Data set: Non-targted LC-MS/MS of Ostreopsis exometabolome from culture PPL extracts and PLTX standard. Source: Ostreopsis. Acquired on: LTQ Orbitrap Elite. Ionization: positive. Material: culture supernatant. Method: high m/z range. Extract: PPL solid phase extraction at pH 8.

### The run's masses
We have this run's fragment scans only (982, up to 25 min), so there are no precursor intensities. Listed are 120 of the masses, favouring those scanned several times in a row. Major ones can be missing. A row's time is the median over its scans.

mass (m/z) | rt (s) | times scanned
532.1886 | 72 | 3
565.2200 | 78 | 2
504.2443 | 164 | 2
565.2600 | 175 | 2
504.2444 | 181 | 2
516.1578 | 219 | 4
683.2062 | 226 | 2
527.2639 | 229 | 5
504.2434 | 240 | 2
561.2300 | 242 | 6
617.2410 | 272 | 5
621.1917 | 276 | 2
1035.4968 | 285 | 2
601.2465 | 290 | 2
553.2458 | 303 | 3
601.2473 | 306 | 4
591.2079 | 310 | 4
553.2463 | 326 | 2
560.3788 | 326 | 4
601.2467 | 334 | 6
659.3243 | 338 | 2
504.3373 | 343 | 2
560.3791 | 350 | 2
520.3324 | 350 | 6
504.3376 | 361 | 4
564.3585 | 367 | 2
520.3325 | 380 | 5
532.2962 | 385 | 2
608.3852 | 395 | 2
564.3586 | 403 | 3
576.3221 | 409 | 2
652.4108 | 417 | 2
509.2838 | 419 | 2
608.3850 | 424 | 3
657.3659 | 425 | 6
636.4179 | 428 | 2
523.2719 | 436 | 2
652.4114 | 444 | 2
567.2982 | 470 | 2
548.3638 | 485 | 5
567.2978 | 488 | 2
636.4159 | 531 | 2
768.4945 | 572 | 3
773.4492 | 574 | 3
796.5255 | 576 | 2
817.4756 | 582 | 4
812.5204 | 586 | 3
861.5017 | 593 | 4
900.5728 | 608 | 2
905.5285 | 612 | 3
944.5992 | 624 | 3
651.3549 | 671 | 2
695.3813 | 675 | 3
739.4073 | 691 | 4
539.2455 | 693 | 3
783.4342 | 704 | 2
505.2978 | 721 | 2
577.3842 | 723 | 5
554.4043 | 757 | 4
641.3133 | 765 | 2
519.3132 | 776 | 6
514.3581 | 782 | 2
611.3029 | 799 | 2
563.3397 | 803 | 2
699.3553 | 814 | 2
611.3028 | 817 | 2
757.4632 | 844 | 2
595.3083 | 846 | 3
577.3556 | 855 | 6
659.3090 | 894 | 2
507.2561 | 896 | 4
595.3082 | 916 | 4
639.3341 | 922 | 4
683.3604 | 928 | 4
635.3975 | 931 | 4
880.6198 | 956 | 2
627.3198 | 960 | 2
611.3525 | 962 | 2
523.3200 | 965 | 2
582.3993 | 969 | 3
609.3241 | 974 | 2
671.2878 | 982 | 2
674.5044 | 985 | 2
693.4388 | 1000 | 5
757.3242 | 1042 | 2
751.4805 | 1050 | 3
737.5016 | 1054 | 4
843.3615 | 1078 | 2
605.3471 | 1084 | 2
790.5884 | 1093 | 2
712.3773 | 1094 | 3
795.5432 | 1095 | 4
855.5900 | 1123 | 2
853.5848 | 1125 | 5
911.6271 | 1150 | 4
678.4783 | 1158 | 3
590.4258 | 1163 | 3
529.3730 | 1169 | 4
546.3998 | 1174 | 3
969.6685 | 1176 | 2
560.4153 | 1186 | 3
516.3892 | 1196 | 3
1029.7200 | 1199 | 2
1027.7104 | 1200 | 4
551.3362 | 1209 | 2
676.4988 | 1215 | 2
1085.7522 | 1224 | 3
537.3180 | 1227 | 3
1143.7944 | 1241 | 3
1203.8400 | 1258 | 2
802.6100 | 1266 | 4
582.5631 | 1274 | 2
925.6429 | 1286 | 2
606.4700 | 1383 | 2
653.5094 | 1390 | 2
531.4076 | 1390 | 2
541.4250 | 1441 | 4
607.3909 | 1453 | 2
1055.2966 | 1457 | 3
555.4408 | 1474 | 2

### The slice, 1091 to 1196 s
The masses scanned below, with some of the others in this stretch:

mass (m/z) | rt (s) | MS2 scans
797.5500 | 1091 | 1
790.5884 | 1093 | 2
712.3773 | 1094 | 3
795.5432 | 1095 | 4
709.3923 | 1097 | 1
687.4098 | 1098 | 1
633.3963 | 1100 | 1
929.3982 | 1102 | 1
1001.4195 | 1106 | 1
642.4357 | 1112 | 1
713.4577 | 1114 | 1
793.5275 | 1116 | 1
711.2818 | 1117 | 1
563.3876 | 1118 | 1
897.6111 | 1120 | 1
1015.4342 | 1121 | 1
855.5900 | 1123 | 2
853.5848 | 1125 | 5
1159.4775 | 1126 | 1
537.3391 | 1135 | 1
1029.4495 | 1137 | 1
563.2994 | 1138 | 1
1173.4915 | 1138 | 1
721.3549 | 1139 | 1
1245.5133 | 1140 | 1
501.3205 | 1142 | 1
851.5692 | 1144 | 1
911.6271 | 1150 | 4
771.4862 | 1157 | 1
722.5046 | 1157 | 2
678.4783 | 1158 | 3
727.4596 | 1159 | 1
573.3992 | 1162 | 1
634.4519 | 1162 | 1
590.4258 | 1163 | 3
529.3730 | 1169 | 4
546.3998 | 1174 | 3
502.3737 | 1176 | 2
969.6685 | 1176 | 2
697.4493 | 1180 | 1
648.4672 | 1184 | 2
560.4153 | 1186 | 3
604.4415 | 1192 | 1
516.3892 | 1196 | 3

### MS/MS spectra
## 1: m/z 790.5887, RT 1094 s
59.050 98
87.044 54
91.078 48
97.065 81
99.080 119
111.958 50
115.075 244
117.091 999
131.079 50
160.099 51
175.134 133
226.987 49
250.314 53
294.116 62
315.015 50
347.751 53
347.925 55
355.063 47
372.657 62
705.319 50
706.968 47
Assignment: Likely CC(O)COC(C)COC(C)COC(C)COC(C)COC(C)COC(C)COC(C)COC(C)COC(C)COC(C)COC(C)COC(C)CO (C39H80O14, [M+NH4]+). Confidence 0.74. Likely class: Organooxygen compounds.
Possible structures for C39H80O14 [M+NH4]+ (probability):
- 74% CC(O)COC(C)COC(C)COC(C)COC(C)COC(C)COC(C)COC(C)COC(C)COC(C)COC(C)COC(C)COC(C)CO
- 26% something else
Assigned peaks:
- m/z 117.091 C6H13O2+
- m/z 115.075 C6H11O2+
- m/z 99.080 C6H11O+
- m/z 97.065 C6H9O+
- m/z 87.044 C4H7O2+
- m/z 59.050 C3H7O+

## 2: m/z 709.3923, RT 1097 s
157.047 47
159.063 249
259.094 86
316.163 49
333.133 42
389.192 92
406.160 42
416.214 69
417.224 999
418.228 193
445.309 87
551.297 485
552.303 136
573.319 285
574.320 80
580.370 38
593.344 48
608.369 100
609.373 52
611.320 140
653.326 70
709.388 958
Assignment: Ion formula probably C39H58NaO10+. Confidence 0.81.
Assigned peaks:
- m/z 709.388 C39H58NaO10+ (precursor)
- m/z 653.326 C35H50NaO10+ (loss of C4H8)
- m/z 609.373 C35H54NaO7+
- m/z 552.303 C31H45NaO7+•
- m/z 445.309 C31H41O2+
- m/z 417.224 C22H34NaO6+
- m/z 389.192 C20H30NaO6+
- m/z 333.133 C18H21O6+
- m/z 259.094 C13H16NaO4+
- m/z 159.063 C5H12NaO4+
- m/z 157.047 C5H10NaO4+

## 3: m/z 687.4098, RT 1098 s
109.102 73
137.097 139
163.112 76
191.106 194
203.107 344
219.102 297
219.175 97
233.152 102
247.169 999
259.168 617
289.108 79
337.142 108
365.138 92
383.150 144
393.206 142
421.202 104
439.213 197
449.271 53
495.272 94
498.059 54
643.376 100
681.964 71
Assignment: Ion formula probably C39H59O10+. This ion alone may not settle the call. Confidence 0.79.
Assigned peaks:
- m/z 495.272 C30H39O6+
- m/z 439.213 C26H31O6+
- m/z 393.206 C25H29O4+
- m/z 383.150 C22H23O6+
- m/z 365.138 C22H21O5+
- m/z 337.142 C21H21O4+
- m/z 259.168 C17H23O2+
- m/z 247.169 C16H23O2+
- m/z 233.152 C15H21O2+
- m/z 219.102 C13H15O3+
- m/z 203.107 C13H15O2+
- m/z 191.106 C12H15O2+
- m/z 163.112 C11H15O+
- m/z 137.097 C9H13O+
- m/z 109.102 C8H13+

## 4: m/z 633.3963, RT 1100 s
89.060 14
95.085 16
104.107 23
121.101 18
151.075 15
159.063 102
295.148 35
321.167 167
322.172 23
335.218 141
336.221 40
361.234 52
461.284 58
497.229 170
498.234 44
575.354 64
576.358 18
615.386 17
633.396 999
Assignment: Losses from the precursor: H2O to 615.386. By mass alone: 121.101 C9H13+, 104.107 C5H14NO+, 95.085 C7H11+, 89.060 C4H9O2+.

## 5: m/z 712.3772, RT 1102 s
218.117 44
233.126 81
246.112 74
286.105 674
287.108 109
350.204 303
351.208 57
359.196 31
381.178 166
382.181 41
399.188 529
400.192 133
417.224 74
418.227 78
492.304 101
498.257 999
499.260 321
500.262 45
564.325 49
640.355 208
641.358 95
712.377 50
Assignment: Likely formula C36H55N3O10 ([M+Na]+, ion C36H55N3NaO10+). Confidence 0.82. Likely class: Peptidomimetics.
Assigned peaks:
- m/z 712.377 C36H55N3NaO10+ (precursor)
- m/z 399.188 C20H28N2NaO5+
- m/z 381.178 C20H26N2NaO4+
- m/z 350.204 C16H29N3NaO4+
- m/z 286.105 C14H17NNaO4+
- m/z 246.112 C14H16NO3+
- m/z 233.126 C11H18N2NaO2+
- m/z 218.117 C13H16NO2+

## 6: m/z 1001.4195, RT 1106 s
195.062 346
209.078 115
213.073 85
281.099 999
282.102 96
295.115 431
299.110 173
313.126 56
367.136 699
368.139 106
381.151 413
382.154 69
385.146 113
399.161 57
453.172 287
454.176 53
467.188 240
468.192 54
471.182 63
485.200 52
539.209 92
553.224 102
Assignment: Ion formula probably C45H70NaO23+. Confidence 0.51.
Assigned peaks:
- m/z 471.182 C20H32NaO11+
- m/z 453.172 C20H30NaO10+
- m/z 399.161 C17H28NaO9+
- m/z 385.146 C16H26NaO9+
- m/z 381.151 C17H26NaO8+
- m/z 367.136 C16H24NaO8+
- m/z 313.126 C13H22NaO7+
- m/z 299.110 C12H20NaO7+
- m/z 295.115 C13H20NaO6+
- m/z 281.099 C12H18NaO6+
- m/z 213.073 C8H14NaO5+
- m/z 209.078 C9H14NaO4+
- m/z 195.062 C8H12NaO4+

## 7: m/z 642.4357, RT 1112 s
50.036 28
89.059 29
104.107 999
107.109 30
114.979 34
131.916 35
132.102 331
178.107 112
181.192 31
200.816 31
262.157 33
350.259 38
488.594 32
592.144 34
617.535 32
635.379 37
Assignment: Ion formula probably C38H60NO7+. Confidence 0.70.
Possible structures for C38H59NO7 [M+H]+ (probability):
- 14% CCC=CCC=CCC=CCC=CCC=CCC=CCC=CCC=CCCC(=O)OCC(O)COC(OCC[N+](C)(C)C)C(=O)[O-] (in silico)
- 86% something else
Assigned peaks:
- m/z 178.107 C7H16NO4+
- m/z 132.102 C6H14NO2+
- m/z 104.107 C5H14NO+

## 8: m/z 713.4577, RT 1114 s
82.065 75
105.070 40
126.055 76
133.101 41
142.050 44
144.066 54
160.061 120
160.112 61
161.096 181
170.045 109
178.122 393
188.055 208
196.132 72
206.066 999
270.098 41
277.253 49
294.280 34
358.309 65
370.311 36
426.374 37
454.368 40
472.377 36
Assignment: Ion formula probably C37H65N2O11+. Confidence 0.79.
Assigned peaks:
- m/z 454.368 C30H48NO2+
- m/z 358.309 C24H40NO+
- m/z 277.253 C19H33O+
- m/z 270.098 C12H16NO6+
- m/z 206.066 C7H12NO6+
- m/z 196.132 C11H18NO2+
- m/z 188.055 C7H10NO5+
- m/z 178.122 C11H16NO+
- m/z 170.045 C7H8NO4+
- m/z 161.096 C11H13O+
- m/z 160.112 C11H14N+
- m/z 160.061 C6H10NO4+
- m/z 144.066 C6H10NO3+
- m/z 142.050 C6H8NO3+
- m/z 133.101 C10H13+
- m/z 126.055 C6H8NO2+
- m/z 82.065 C5H8N+

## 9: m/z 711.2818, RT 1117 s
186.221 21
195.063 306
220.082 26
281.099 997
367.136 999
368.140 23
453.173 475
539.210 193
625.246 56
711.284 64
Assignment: The ion is C32H48NaO16+. Confidence 0.99.
Assigned peaks:
- m/z 711.284 C32H48NaO16+ (precursor)
- m/z 367.136 C16H24NaO8+
- m/z 281.099 C12H18NaO6+
- m/z 195.063 C8H12NaO4+

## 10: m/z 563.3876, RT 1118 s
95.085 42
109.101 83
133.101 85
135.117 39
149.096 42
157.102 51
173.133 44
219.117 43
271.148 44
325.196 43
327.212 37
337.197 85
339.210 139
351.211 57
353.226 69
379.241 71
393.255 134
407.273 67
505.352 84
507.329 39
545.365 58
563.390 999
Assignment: By mass alone: 173.133 C13H17+, 149.096 C10H13O+, 135.117 C10H15+, 133.101 C10H13+, 109.101 C8H13+, 95.085 C7H11+.

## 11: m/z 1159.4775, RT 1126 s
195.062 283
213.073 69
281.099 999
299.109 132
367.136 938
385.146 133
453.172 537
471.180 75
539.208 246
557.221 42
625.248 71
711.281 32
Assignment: Likely formula C52H80O27 ([M+Na]+, ion C52H80NaO27+). Confidence 0.82.
Possible structures for C52H80O27 [M+Na]+ (probability):
- 18% CC(O)CC(=O)OC(C)CC(=O)OC(C)CC(=O)OC(C)CC(=O)OC(C)CC(=O)OC(C)CC(=O)OC(C)CC(=O)OC(C)CC(=O)OC(C)CC(=O)OC(C)CC(=O)OC(C)CC(=O)OC(C)CC(=O)OC(C)CC(=O)O (in silico)
- 82% something else
Assigned peaks:
- m/z 471.180 C29H27O6+
- m/z 385.146 C16H26NaO9+
- m/z 367.136 C16H24NaO8+
- m/z 299.109 C12H20NaO7+
- m/z 281.099 C12H18NaO6+
- m/z 213.073 C8H14NaO5+
- m/z 195.062 C8H12NaO4+

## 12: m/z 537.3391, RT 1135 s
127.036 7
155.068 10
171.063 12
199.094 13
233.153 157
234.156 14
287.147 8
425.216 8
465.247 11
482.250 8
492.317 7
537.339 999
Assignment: Likely formula C28H50O8 ([M+Na]+, ion C28H50NaO8+). Confidence 0.74.
Possible structures for C28H50O8 [M+Na]+ (probability):
- 46% CC(C)(C)CC(C)(C)c1ccc(OCCOCCOCCOCCOCCOCCOCCO)cc1
- 3% CCCCCCCCc1ccc(OCCOCCOCCOCCOCCOCCOCCO)cc1
- 51% something else
Assigned peaks:
- m/z 537.339 C28H50NaO8+ (precursor)
- m/z 465.247 C23H38NaO8+ (loss of C5H12)
- m/z 425.216 C20H34NaO8+
- m/z 233.153 C15H21O2+
- m/z 199.094 C8H16NaO4+
- m/z 171.063 C6H12NaO4+
- m/z 155.068 C6H12NaO3+
- m/z 127.036 C4H8NaO3+

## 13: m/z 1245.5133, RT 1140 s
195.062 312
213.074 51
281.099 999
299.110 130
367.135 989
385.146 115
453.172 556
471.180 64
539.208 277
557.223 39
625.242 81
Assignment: Likely formula C56H86O29 ([M+Na]+, ion C56H86NaO29+). Confidence 0.95.
Possible structures for C56H86O29 [M+Na]+ (probability):
- 22% CC(O)CC(=O)OC(C)CC(=O)OC(C)CC(=O)OC(C)CC(=O)OC(C)CC(=O)OC(C)CC(=O)OC(C)CC(=O)OC(C)CC(=O)OC(C)CC(=O)OC(C)CC(=O)OC(C)CC(=O)OC(C)CC(=O)OC(C)CC(=O)OC(C)CC(=O)O (in silico)
- 78% something else
Assigned peaks:
- m/z 471.180 C29H27O6+
- m/z 453.172 C20H30NaO10+
- m/z 385.146 C16H26NaO9+
- m/z 367.135 C16H24NaO8+
- m/z 299.110 C12H20NaO7+
- m/z 281.099 C12H18NaO6+
- m/z 213.074 C8H14NaO5+
- m/z 195.062 C8H12NaO4+

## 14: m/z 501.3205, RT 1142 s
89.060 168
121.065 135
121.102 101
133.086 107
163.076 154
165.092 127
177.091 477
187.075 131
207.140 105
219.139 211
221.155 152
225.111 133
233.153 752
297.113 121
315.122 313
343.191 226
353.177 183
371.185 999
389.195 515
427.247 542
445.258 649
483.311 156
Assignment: The ion is C30H45O6+. Confidence 0.91.
Assigned peaks:
- m/z 483.311 C30H43O5+ (loss of H2O)
- m/z 445.258 C26H37O6+ (loss of C4H8)
- m/z 427.247 C26H35O5+ (loss of C4H10O)
- m/z 389.195 C22H29O6+
- m/z 371.185 C22H27O5+
- m/z 343.191 C21H27O4+
- m/z 315.122 C18H19O5+
- m/z 233.153 C15H21O2+
- m/z 225.111 C12H17O4+
- m/z 219.139 C14H19O2+
- m/z 187.075 C12H11O2+
- m/z 177.091 C11H13O2+
- m/z 165.092 C10H13O2+
- m/z 163.076 C10H11O2+
- m/z 121.102 C9H13+
- m/z 121.065 C8H9O+

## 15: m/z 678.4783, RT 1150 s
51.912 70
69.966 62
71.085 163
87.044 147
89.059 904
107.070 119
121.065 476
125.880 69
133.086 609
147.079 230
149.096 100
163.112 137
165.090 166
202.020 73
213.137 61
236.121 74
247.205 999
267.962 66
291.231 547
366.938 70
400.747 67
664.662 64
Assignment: Likely formula C35H64O11 ([M+NH4]+, ion C35H68NO11+). Confidence 0.94.
Possible structures for C35H64O11 [M+NH4]+ (probability):
- 29% CCCCCCCCCc1ccc(OCCOCCOCCOCCOCCOCCOCCOCCOCCOCCO)cc1
- 14% CCCCCCC(C)(C)c1ccc(OCCOCCOCCOCCOCCOCCOCCOCCOCCOCCO)cc1
- 6% CC(C)C(C)CC(C)(C)c1ccc(OCCOCCOCCOCCOCCOCCOCCOCCOCCOCCO)cc1
- 3% CC(C)CCCCCCc1ccc(OCCOCCOCCOCCOCCOCCOCCOCCOCCOCCO)cc1
- 48% something else
Assigned peaks:
- m/z 291.231 C19H31O2+
- m/z 247.205 C17H27O+
- m/z 202.020 C3H8NO9+
- m/z 165.090 C10H13O2+
- m/z 163.112 C11H15O+
- m/z 149.096 C10H13O+
- m/z 147.079 C10H11O+
- m/z 133.086 C6H13O3+
- m/z 121.065 C8H9O+
- m/z 107.070 C4H11O3+
- m/z 89.059 C4H9O2+
- m/z 87.044 C4H7O2+
- m/z 71.085 C5H11+

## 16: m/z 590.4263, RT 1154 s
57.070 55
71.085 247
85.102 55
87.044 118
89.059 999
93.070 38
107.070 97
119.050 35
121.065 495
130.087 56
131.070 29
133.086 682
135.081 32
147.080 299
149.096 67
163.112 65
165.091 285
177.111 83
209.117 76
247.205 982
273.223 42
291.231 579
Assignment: The ion is C31H60NO9+. Confidence 1.00.
Assigned peaks:
- m/z 291.231 C19H31O2+
- m/z 247.205 C17H27O+
- m/z 209.117 C12H17O3+
- m/z 165.091 C10H13O2+
- m/z 163.112 C11H15O+
- m/z 149.096 C10H13O+
- m/z 147.080 C10H11O+
- m/z 121.065 C8H9O+
- m/z 107.070 C4H11O3+
- m/z 87.044 C4H7O2+
- m/z 85.102 C6H13+
- m/z 71.085 C5H11+
- m/z 57.070 C4H9+

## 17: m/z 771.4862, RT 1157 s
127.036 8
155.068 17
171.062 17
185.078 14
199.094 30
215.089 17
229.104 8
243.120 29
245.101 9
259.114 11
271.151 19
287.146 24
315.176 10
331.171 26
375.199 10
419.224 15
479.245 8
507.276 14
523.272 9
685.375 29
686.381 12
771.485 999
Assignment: Likely formula C39H72O13 ([M+Na]+, ion C39H72NaO13+). Confidence 0.97.
Assigned peaks:
- m/z 771.485 C39H72NaO13+ (precursor)
- m/z 685.375 C33H58NaO13+ (loss of C6H14)
- m/z 479.245 C20H40NaO11+
- m/z 419.224 C18H36NaO9+
- m/z 331.171 C14H28NaO7+
- m/z 315.176 C14H28NaO6+
- m/z 287.146 C12H24NaO6+
- m/z 271.151 C12H24NaO5+
- m/z 259.114 C10H20NaO6+
- m/z 245.101 C11H17O6+
- m/z 243.120 C10H20NaO5+
- m/z 229.104 C9H18NaO5+
- m/z 215.089 C8H16NaO5+
- m/z 199.094 C8H16NaO4+
- m/z 185.078 C7H14NaO4+
- m/z 171.062 C6H12NaO4+
- m/z 155.068 C6H12NaO3+
- m/z 127.036 C4H8NaO3+

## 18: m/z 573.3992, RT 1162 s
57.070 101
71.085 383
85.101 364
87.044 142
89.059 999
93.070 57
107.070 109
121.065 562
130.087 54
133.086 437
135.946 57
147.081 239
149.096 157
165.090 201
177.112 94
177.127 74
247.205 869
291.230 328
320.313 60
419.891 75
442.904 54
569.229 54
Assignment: [M+H]+ of C31H56O9; a weak lead is CCCCCCCCCc1ccc(OCCOCCOCCOCCOCCOCCOCCOCCO)cc1 or something close to it. Confidence 0.53.
Possible structures for C31H56O9 [M+H]+ (probability):
- 36% CCCCCCCCCc1ccc(OCCOCCOCCOCCOCCOCCOCCOCCO)cc1
- 4% CCCCCCC(C)(C)c1ccc(OCCOCCOCCOCCOCCOCCOCCOCCO)cc1
- 3% CCCCC(CCCC)c1ccc(OCCOCCOCCOCCOCCOCCOCCOCCO)cc1
- 57% something else
Assigned peaks:
- m/z 291.230 C19H31O2+
- m/z 247.205 C17H27O+
- m/z 177.127 C12H17O+
- m/z 165.090 C10H13O2+
- m/z 149.096 C10H13O+
- m/z 147.081 C10H11O+
- m/z 121.065 C8H9O+
- m/z 107.070 C4H11O3+
- m/z 93.070 C7H9+
- m/z 87.044 C4H7O2+
- m/z 85.101 C6H13+
- m/z 71.085 C5H11+
- m/z 57.070 C4H9+

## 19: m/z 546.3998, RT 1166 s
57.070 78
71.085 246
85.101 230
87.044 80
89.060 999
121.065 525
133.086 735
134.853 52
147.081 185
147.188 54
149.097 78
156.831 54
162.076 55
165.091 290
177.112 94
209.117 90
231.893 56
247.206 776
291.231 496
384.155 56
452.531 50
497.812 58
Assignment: Likely formula C29H52O8 ([M+NH4]+, ion C29H56NO8+). Confidence 0.97.
Possible structures for C29H52O8 [M+NH4]+ (probability):
- 49% CCCCCCCCCc1ccc(OCCOCCOCCOCCOCCOCCOCCO)cc1
- 6% CCCCCCC(C)(C)c1ccc(OCCOCCOCCOCCOCCOCCOCCO)cc1
- 5% CCC(C)CCC(CC)c1ccc(OCCOCCOCCOCCOCCOCCOCCO)cc1
- 3% CC(C)CCCCCCc1ccc(OCCOCCOCCOCCOCCOCCOCCO)cc1
- 37% something else
Assigned peaks:
- m/z 291.231 C19H31O2+
- m/z 247.206 C17H27O+
- m/z 209.117 C12H17O3+
- m/z 165.091 C10H13O2+
- m/z 162.076 C6H12NO4+
- m/z 147.081 C10H11O+
- m/z 121.065 C8H9O+
- m/z 87.044 C4H7O2+
- m/z 85.101 C6H13+
- m/z 71.085 C5H11+
- m/z 57.070 C4H9+

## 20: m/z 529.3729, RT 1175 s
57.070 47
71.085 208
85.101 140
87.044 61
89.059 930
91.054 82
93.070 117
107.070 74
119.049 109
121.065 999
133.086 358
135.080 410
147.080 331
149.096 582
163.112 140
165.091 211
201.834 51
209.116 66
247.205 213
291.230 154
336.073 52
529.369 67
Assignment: Appears at about the same time as scan 19, and the two masses fit one molecule, C29H52O8, as [M+NH4]+ there and [M+H]+ here. [M+H]+ of C29H52O8; a weak lead is CCCCCCCCCc1ccc(OCCOCCOCCOCCOCCOCCOCCO)cc1 or something close to it. Confidence 0.52.
Possible structures for C29H52O8 [M+H]+ (probability):
- 43% CCCCCCCCCc1ccc(OCCOCCOCCOCCOCCOCCOCCO)cc1
- 5% CCCCCCC(C)(C)c1ccc(OCCOCCOCCOCCOCCOCCOCCO)cc1
- 3% CCCCCCCCCc1ccccc1OCCOCCOCCOCCOCCOCCOCCO
- 49% something else
Assigned peaks:
- m/z 529.369 C29H53O8+ (precursor)
- m/z 291.230 C19H31O2+
- m/z 247.205 C17H27O+
- m/z 209.116 C12H17O3+
- m/z 165.091 C10H13O2+
- m/z 163.112 C11H15O+
- m/z 149.096 C10H13O+
- m/z 147.080 C10H11O+
- m/z 135.080 C9H11O+
- m/z 121.065 C8H9O+
- m/z 119.049 C8H7O+
- m/z 107.070 C4H11O3+
- m/z 93.070 C7H9+
- m/z 91.054 C7H7+
- m/z 87.044 C4H7O2+
- m/z 85.101 C6H13+
- m/z 71.085 C5H11+
- m/z 57.070 C4H9+

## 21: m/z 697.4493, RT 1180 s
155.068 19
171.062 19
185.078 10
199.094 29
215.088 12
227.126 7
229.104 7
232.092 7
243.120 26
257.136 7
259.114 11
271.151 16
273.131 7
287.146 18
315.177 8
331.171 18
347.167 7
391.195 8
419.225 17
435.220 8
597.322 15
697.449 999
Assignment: Likely formula C36H66O11 ([M+Na]+, ion C36H66NaO11+). Confidence 0.79.
Possible structures for C36H66O11 [M+Na]+ (probability):
- 45% CCCCCc1ccc(OCCOCCOCCOCCOCCOCCOCCOCCOCCOCCO)c(CCCCC)c1
- 14% CCCCCCCCCCc1ccccc1OCCOCCOCCOCCOCCOCCOCCOCCOCCOCCO
- 4% CCCCCc1cccc(OCCOCCOCCOCCOCCOCCOCCOCCOCCOCCO)c1CCCCC
- 37% something else
Assigned peaks:
- m/z 697.449 C36H66NaO11+ (precursor)
- m/z 597.322 C29H50NaO11+
- m/z 347.167 C14H28NaO8+
- m/z 331.171 C14H28NaO7+
- m/z 315.177 C14H28NaO6+
- m/z 287.146 C12H24NaO6+
- m/z 273.131 C11H22NaO6+
- m/z 271.151 C12H24NaO5+
- m/z 259.114 C10H20NaO6+
- m/z 257.136 C11H22NaO5+
- m/z 243.120 C10H20NaO5+
- m/z 229.104 C9H18NaO5+
- m/z 227.126 C10H20NaO4+
- m/z 215.088 C8H16NaO5+
- m/z 199.094 C8H16NaO4+
- m/z 185.078 C7H14NaO4+
- m/z 171.062 C6H12NaO4+
- m/z 155.068 C6H12NaO3+

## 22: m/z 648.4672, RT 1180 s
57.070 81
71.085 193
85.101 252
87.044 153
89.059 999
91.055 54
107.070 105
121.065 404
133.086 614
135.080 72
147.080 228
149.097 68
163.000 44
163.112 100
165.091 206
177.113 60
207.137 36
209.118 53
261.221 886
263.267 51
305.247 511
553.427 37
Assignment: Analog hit: Nonoxynol-9 | CCCCCCCCCc1ccc(OCCOCCOCCOCCOCCOCCOCCOCCOCCO)cc1 | [M+NH4]+ | delta +14.0157 | +CH2. 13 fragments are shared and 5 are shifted. Likely C34H62O10, observed as [M+NH4]+. Probably one more CH2 (methylated form or homolog); the site is not known. Treat the relationship as a lead only.
Assigned peaks:
- m/z 305.247 C20H33O2+
- m/z 261.221 C18H29O+
- m/z 209.118 C12H17O3+
- m/z 207.137 C13H19O2+
- m/z 165.091 C10H13O2+
- m/z 163.112 C11H15O+
- m/z 149.097 C10H13O+
- m/z 147.080 C10H11O+
- m/z 135.080 C9H11O+
- m/z 121.065 C8H9O+
- m/z 107.070 C4H11O3+
- m/z 91.055 C7H7+
- m/z 87.044 C4H7O2+
- m/z 85.101 C6H13+
- m/z 71.085 C5H11+
- m/z 57.070 C4H9+

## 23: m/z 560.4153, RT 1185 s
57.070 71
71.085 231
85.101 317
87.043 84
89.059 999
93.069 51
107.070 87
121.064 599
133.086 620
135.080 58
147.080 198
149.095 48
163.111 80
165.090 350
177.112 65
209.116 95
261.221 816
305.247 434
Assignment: Likely formula C30H54O8 ([M+NH4]+, ion C30H58NO8+). Confidence 0.97.
Assigned peaks:
- m/z 305.247 C20H33O2+
- m/z 261.221 C18H29O+
- m/z 209.116 C12H17O3+
- m/z 165.090 C10H13O2+
- m/z 163.111 C11H15O+
- m/z 149.095 C10H13O+
- m/z 147.080 C10H11O+
- m/z 135.080 C9H11O+
- m/z 121.064 C8H9O+
- m/z 107.070 C4H11O3+
- m/z 93.069 C7H9+
- m/z 87.043 C4H7O2+
- m/z 85.101 C6H13+
- m/z 71.085 C5H11+
- m/z 57.070 C4H9+

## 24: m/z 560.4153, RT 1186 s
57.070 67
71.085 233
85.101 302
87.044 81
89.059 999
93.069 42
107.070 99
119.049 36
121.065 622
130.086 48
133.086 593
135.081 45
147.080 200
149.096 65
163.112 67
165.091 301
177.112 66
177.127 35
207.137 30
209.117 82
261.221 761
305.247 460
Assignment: Likely formula C30H54O8 ([M+NH4]+, ion C30H58NO8+). Confidence 0.97.
Assigned peaks:
- m/z 305.247 C20H33O2+
- m/z 261.221 C18H29O+
- m/z 209.117 C12H17O3+
- m/z 165.091 C10H13O2+
- m/z 163.112 C11H15O+
- m/z 149.096 C10H13O+
- m/z 147.080 C10H11O+
- m/z 135.081 C9H11O+
- m/z 121.065 C8H9O+
- m/z 107.070 C4H11O3+
- m/z 93.069 C7H9+
- m/z 87.044 C4H7O2+
- m/z 85.101 C6H13+
- m/z 71.085 C5H11+
- m/z 57.070 C4H9+

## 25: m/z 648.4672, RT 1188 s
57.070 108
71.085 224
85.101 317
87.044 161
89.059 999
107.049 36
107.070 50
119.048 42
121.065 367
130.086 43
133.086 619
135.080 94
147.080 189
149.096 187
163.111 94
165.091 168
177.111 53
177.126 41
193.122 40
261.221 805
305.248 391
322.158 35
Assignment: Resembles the [M+NH4]+ spectrum of Nonoxynol-9 (CCCCCCCCCc1ccc(OCCOCCOCCOCCOCCOCCOCCOCCOCCO)cc1, m/z 634.4525); the precursor differs by +CH2. 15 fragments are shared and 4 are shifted. That gives C34H62O10 ([M+NH4]+). Suggests one more CH2 (methylated form or homolog). Treat the relationship as a lead only.
Assigned peaks:
- m/z 305.248 C20H33O2+
- m/z 261.221 C18H29O+
- m/z 193.122 C12H17O2+
- m/z 165.091 C10H13O2+
- m/z 163.111 C11H15O+
- m/z 149.096 C10H13O+
- m/z 147.080 C10H11O+
- m/z 135.080 C9H11O+
- m/z 121.065 C8H9O+
- m/z 119.048 C8H7O+
- m/z 107.070 C4H11O3+
- m/z 87.044 C4H7O2+
- m/z 85.101 C6H13+
- m/z 71.085 C5H11+
- m/z 57.070 C4H9+

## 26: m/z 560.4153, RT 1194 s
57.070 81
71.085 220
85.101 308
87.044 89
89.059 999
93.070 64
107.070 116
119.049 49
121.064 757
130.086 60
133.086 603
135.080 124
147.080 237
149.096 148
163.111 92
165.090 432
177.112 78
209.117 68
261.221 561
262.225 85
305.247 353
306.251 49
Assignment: Likely formula C30H54O8 ([M+NH4]+, ion C30H58NO8+). Confidence 0.99.
Possible structures for C30H54O8 [M+NH4]+ (probability):
- 14% CCCCCCCCCCc1ccc(OCCOCCOCCOCCOCCOCCOCCO)cc1 (in silico)
- 4% CCCCCCCC(C)(C)c1ccc(OCCOCCOCCOCCOCCOCCOCCO)cc1 (in silico)
- 82% something else
Assigned peaks:
- m/z 305.247 C20H33O2+
- m/z 261.221 C18H29O+
- m/z 209.117 C12H17O3+
- m/z 165.090 C10H13O2+
- m/z 163.111 C11H15O+
- m/z 149.096 C10H13O+
- m/z 147.080 C10H11O+
- m/z 135.080 C9H11O+
- m/z 121.064 C8H9O+
- m/z 119.049 C8H7O+
- m/z 107.070 C4H11O3+
- m/z 93.070 C7H9+
- m/z 87.044 C4H7O2+
- m/z 85.101 C6H13+
- m/z 71.085 C5H11+
- m/z 57.070 C4H9+

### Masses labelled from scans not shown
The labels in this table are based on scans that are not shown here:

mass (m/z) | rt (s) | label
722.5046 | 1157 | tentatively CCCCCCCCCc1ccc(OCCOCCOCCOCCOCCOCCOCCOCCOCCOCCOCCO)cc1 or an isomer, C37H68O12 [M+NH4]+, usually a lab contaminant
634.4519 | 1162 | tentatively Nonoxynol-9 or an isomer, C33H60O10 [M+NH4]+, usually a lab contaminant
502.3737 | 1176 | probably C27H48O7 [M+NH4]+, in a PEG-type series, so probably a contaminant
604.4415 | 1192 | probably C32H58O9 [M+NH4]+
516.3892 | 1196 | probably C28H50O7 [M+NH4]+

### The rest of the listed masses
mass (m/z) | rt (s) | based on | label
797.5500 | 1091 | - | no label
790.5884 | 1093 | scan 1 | likely CC(O)COC(C)COC(C)COC(C)COC(C)COC(C)COC(C)COC(C)COC(C)COC(C)COC(C)COC(C)COC(C)CO, C39H80O14 [M+NH4]+, usually a lab contaminant
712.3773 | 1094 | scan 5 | probably C36H55N3O10 [M+Na]+
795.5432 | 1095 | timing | probably [M+Na]+ of the molecule that gives 790.5884 (C39H80O14), usually a lab contaminant
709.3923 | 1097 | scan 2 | tentatively C39H58NaO10+
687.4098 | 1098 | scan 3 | tentatively C39H59O10+
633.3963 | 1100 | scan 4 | no label
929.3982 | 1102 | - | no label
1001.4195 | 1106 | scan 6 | tentatively C45H70NaO23+
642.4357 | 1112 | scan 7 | tentatively C38H60NO7+
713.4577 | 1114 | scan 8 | tentatively C37H65N2O11+
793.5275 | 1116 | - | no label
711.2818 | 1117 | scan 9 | C32H48NaO16+
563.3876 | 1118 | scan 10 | no label
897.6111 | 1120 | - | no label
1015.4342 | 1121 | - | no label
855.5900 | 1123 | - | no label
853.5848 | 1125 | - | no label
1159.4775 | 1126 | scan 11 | probably C52H80O27 [M+Na]+
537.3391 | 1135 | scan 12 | probably C28H50O8 [M+Na]+
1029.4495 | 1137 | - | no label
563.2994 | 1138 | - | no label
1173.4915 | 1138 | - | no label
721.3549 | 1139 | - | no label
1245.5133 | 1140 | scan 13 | probably C56H86O29 [M+Na]+
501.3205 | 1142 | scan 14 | C30H45O6+
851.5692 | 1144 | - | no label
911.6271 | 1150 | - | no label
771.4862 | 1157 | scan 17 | probably C39H72O13 [M+Na]+
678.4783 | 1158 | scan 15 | probably C35H64O11 [M+NH4]+, in a PEG-type series, so probably a contaminant
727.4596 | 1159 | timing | probably [M+Na]+ of the molecule that gives 722.5046 (C37H68O12), usually a lab contaminant
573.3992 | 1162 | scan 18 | tentatively CCCCCCCCCc1ccc(OCCOCCOCCOCCOCCOCCOCCOCCO)cc1 or an isomer, C31H56O9 [M+H]+, usually a lab contaminant
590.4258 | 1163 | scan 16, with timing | probably [M+NH4]+ of the molecule that gives 573.3992 (tentatively CCCCCCCCCc1ccc(OCCOCCOCCOCCOCCOCCOCCOCCO)cc1 or an isomer), usually a lab contaminant
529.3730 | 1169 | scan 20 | tentatively CCCCCCCCCc1ccc(OCCOCCOCCOCCOCCOCCOCCO)cc1 or an isomer, C29H52O8 [M+H]+, usually a lab contaminant
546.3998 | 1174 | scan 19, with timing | probably [M+NH4]+ of the molecule that gives 529.3730 (tentatively CCCCCCCCCc1ccc(OCCOCCOCCOCCOCCOCCOCCO)cc1 or an isomer), usually a lab contaminant
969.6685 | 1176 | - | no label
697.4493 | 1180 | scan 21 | probably C36H66O11 [M+Na]+
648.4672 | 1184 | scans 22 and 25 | probably C34H62O10 [M+NH4]+
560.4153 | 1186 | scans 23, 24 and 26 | probably C30H54O8 [M+NH4]+

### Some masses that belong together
- At 1093 s, 2 masses probably come from one molecule, likely CC(O)COC(C)COC(C)COC(C)COC(C)COC(C)COC(C)COC(C)COC(C)COC(C)COC(C)COC(C)COC(C)CO (C39H80O14), usually a lab contaminant: 790.5884 [M+NH4]+ and 795.5432 [M+Na]+.
- At 1157 s, 2 masses probably come from one molecule, tentatively CCCCCCCCCc1ccc(OCCOCCOCCOCCOCCOCCOCCOCCOCCOCCOCCO)cc1 or an isomer (C37H68O12), usually a lab contaminant: 722.5046 [M+NH4]+ and 727.4596 [M+Na]+.
- At 1162 s, 2 masses probably come from one molecule, tentatively CCCCCCCCCc1ccc(OCCOCCOCCOCCOCCOCCOCCOCCO)cc1 or an isomer (C31H56O9), usually a lab contaminant: 573.3992 [M+H]+ and 590.4258 [M+NH4]+.
- At 1169 s, 2 masses probably come from one molecule, tentatively CCCCCCCCCc1ccc(OCCOCCOCCOCCOCCOCCOCCO)cc1 or an isomer (C29H52O8), usually a lab contaminant: 529.3730 [M+H]+ and 546.3998 [M+NH4]+.